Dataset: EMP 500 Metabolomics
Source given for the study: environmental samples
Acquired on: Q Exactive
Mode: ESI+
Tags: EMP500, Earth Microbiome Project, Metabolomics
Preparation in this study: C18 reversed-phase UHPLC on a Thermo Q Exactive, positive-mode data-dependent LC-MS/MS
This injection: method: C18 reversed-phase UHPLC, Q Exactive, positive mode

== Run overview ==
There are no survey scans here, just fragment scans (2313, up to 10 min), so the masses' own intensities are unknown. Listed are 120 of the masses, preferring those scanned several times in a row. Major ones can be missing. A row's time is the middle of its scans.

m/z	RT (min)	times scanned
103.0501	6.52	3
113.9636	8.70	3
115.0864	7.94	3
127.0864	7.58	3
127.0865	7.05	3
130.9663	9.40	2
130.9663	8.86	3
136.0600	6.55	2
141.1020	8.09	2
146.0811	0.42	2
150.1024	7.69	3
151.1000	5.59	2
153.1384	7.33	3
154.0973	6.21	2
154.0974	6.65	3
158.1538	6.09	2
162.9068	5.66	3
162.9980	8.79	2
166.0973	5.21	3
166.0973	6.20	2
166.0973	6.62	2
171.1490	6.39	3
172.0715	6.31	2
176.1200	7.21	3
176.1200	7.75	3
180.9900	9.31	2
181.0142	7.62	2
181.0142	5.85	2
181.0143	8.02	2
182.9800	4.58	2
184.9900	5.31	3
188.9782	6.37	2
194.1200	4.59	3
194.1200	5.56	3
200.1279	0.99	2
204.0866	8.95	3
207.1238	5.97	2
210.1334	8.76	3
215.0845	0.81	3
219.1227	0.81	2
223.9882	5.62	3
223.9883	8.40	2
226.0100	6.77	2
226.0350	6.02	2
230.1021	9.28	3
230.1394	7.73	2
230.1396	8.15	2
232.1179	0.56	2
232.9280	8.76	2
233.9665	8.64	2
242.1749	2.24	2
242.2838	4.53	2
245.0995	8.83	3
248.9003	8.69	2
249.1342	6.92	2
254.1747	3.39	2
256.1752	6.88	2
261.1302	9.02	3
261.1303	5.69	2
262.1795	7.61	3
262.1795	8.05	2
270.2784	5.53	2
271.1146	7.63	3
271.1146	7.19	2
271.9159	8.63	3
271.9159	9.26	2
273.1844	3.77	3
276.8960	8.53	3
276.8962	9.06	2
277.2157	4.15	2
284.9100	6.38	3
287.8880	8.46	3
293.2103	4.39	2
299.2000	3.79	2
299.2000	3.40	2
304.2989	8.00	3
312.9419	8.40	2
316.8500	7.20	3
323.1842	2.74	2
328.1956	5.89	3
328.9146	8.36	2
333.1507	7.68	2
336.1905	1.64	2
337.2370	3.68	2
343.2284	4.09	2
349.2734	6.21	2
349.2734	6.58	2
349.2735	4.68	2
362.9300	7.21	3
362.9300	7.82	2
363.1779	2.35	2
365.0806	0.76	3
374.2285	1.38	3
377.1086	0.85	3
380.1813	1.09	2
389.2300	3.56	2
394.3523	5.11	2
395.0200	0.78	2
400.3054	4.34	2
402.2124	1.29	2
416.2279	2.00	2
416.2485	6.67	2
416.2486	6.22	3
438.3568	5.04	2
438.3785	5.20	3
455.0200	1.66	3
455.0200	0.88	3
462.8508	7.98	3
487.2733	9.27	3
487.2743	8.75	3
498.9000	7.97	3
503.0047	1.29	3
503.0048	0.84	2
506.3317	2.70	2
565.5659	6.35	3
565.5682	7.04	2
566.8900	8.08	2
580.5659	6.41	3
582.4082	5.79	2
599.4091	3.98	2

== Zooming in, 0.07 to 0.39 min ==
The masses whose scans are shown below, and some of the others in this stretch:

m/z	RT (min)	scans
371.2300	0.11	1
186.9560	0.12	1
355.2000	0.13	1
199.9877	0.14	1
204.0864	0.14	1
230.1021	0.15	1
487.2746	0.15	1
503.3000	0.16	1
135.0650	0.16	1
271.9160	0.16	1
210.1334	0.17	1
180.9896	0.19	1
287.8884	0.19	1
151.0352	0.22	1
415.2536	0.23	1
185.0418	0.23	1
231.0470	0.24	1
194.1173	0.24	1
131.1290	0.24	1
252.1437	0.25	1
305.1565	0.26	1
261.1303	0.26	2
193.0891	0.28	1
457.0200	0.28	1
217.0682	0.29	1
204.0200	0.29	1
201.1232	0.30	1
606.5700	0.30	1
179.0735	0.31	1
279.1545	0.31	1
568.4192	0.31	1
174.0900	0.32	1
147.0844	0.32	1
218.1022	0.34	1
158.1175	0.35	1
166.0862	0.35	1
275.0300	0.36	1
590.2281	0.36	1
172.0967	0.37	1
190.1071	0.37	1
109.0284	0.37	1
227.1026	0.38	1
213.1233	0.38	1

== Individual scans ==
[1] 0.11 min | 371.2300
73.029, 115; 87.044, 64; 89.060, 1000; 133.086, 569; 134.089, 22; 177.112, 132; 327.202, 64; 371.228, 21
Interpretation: Fragments with one fitting formula: 133.086 C6H13O3+, 89.060 C4H9O2+, 87.044 C4H7O2+, 73.029 C3H5O2+. No confident formula. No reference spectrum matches.

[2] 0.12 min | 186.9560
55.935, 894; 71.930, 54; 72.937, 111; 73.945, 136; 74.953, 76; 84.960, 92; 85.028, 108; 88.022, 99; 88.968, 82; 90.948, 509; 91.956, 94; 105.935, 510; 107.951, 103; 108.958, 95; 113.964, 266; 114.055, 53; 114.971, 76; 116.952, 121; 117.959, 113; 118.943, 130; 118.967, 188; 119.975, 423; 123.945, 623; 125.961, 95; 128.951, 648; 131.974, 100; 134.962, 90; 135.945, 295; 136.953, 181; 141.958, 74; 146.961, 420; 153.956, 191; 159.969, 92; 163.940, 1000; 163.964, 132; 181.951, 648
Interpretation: Reads as inorganic or metal-containing ion. Confidence 0.80.

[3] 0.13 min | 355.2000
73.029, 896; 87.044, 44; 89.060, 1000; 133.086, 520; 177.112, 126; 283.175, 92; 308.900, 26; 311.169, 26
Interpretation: Fragments with one fitting formula: 133.086 C6H13O3+, 89.060 C4H9O2+, 73.029 C3H5O2+. Candidate ion formulas, none certain: C17H33NaO4P+ 0.27. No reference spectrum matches.

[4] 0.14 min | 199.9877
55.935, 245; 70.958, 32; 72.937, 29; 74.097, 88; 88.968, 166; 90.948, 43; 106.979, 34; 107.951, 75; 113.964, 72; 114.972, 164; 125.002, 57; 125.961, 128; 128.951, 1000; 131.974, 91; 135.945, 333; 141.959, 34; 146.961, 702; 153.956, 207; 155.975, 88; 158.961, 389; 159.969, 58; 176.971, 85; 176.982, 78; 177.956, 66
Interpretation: Reads as inorganic or metal-containing ion. Confidence 0.80.

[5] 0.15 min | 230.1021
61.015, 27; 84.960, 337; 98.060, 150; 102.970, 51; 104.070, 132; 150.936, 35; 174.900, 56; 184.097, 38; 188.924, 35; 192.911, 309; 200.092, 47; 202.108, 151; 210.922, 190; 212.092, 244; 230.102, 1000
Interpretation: Tentative composition C10H16NO5+. This scan alone may not settle the call.

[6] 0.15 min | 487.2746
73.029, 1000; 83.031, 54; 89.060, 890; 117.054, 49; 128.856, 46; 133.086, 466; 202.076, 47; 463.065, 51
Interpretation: Tentative composition C21H43O12+. Confidence 0.54.
Peak assignments:
  133.086 C6H13O3+
  117.054 C5H9O3+
  89.060 C4H9O2+
  73.029 C3H5O2+
Ranked candidates for C21H42O12 [M+H]+:
  O=COCCOCCOCCOCCOCCOCCOCCOCCOCCOCCO (in silico) (0.14)
  other (0.86)

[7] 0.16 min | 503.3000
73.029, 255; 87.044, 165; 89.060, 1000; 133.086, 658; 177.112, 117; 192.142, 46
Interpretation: Candidate ion formulas, none certain: C29H43O7+ 0.89. The first would be C29H42O7 as [M+H]+. If C29H43O7+: assigned product ions: 87.044 C4H7O2+, 73.029 C3H5O2+. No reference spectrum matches.

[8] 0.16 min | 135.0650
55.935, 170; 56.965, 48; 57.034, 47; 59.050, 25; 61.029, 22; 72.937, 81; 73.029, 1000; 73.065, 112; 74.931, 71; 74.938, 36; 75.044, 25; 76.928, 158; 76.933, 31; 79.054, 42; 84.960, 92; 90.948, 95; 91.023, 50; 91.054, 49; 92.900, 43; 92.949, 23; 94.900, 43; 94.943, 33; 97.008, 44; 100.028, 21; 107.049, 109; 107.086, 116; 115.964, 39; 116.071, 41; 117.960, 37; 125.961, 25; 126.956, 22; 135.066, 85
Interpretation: Likely formula C5H10O4 ([M+H]+, ion C5H11O4+). Confidence 0.78.
Peak assignments:
  135.066 precursor
  73.065 C4H9O+ (CH2O3 lost)
  73.029 C3H5O2+ (C2H6O2 lost)
  57.034 C3H5O+ (C2H6O3 lost)

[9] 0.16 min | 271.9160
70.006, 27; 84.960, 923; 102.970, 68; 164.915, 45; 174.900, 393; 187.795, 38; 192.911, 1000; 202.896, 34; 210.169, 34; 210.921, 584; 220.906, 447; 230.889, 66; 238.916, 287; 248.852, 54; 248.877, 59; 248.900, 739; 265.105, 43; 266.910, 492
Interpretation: Reads as inorganic or metal-containing ion. Confidence 0.80.

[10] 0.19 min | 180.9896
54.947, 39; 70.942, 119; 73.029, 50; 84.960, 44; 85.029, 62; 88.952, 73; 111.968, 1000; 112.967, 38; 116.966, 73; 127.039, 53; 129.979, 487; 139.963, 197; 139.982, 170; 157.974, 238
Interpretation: Reads as inorganic or metal-containing ion. Confidence 0.80.

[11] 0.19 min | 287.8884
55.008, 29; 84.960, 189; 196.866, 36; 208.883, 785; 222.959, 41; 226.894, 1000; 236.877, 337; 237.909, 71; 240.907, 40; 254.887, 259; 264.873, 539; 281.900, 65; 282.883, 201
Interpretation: Reads as inorganic or metal-containing ion. Confidence 0.80.

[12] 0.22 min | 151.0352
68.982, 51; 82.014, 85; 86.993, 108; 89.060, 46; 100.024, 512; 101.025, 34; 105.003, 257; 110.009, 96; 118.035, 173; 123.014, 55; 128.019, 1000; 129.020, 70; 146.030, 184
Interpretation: Likely magnesium adduct ion: MgC5H7N2O2+. Confidence 0.79.

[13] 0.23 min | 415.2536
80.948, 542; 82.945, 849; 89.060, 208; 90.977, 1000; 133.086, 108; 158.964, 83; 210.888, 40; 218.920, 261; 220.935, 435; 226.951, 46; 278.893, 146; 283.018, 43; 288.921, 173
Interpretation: Ion formula C18H39O10+; adduct and structure open. Much of the strong signal is not assigned to this ion.

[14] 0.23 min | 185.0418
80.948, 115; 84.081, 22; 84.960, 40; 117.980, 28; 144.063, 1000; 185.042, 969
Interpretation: Ion formula C6H10NaO5+; adduct and structure open. Another ion of the same compound would help confirm this. Much of the strong signal is not assigned to this ion.

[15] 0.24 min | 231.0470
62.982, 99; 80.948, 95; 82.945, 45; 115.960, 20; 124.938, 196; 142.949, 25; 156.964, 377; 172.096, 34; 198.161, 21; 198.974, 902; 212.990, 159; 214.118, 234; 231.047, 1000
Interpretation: Reads as inorganic or metal-containing ion. Confidence 0.80.

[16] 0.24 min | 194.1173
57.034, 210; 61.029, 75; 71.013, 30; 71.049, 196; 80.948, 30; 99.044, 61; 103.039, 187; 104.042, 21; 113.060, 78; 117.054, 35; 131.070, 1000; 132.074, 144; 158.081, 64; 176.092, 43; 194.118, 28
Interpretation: Tentative composition C11H16NO2+. Much of the strong signal is not assigned to this ion.

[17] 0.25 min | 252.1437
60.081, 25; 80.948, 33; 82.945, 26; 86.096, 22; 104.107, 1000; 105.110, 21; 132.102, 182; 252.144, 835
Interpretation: Likely formula C10H22NO6 ([M]+, ion C10H22NO6+). Confidence 0.80.
Peak assignments:
  252.144 precursor
  132.102 C6H14NO2+
  104.107 C5H14NO+
Ranked candidates for C10H22NO6 [M]+:
  C[N+](C)(C)CCOC(=O)C(O)C(O)C(O)CO (in silico) (0.20)
  other (0.80)

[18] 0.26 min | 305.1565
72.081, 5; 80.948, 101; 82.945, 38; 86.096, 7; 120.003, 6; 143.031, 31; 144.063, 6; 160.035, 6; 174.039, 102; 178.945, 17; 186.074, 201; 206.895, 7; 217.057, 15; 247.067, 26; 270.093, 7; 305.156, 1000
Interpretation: Ion formula C12H26NaO7+; adduct and structure open. Another ion of the same compound would help confirm this.

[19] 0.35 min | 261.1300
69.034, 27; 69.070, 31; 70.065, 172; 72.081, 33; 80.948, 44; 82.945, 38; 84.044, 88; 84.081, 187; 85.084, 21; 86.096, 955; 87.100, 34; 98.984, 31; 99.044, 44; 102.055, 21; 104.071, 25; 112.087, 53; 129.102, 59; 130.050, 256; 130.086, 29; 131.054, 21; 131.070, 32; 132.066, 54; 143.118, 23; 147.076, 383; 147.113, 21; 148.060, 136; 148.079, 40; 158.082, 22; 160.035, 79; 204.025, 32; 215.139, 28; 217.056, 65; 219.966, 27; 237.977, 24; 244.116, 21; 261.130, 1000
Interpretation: No confident formula. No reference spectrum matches.

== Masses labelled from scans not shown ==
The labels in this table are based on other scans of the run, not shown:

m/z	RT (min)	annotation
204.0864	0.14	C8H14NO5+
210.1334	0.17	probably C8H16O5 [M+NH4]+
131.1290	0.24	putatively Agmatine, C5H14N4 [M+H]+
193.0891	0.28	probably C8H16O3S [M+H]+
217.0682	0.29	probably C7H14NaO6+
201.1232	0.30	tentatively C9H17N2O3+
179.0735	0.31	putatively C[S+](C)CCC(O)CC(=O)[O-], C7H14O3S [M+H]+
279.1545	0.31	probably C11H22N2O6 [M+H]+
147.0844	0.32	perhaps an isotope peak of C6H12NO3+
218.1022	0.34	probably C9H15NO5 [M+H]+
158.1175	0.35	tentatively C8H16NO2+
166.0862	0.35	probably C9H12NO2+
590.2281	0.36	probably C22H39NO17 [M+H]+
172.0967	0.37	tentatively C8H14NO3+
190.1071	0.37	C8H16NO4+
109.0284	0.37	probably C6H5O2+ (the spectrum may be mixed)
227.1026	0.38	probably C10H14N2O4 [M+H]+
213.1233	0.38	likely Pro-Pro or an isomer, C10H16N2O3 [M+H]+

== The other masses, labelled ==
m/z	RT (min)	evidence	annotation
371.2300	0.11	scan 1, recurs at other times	unknown (perhaps background, or a peak's tail)
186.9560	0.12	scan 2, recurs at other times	probably an inorganic or metal-containing ion (perhaps background, or a peak's tail)
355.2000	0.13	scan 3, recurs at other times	unknown (perhaps background, or a peak's tail)
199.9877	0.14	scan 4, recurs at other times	probably an inorganic or metal-containing ion (perhaps background, or a peak's tail)
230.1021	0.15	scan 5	tentatively C10H16NO5+
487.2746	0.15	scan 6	tentatively C21H43O12+
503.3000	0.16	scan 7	unknown
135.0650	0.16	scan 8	probably C5H10O4 [M+H]+
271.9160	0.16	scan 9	probably an inorganic or metal-containing ion
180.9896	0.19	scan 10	probably an inorganic or metal-containing ion
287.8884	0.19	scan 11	probably an inorganic or metal-containing ion
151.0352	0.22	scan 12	probably a magnesium adduct ion
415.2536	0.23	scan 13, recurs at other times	probably C18H39O10+ (the spectrum may be mixed) (perhaps background, or a peak's tail)
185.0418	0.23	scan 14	probably C6H10NaO5+ (the spectrum may be mixed)
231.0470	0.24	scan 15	probably an inorganic or metal-containing ion
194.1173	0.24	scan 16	tentatively C11H16NO2+ (the spectrum may be mixed)
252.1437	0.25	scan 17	probably C10H22NO6 [M]+
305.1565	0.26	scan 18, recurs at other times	probably C12H26NaO7+ (perhaps background, or a peak's tail)
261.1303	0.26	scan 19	unknown
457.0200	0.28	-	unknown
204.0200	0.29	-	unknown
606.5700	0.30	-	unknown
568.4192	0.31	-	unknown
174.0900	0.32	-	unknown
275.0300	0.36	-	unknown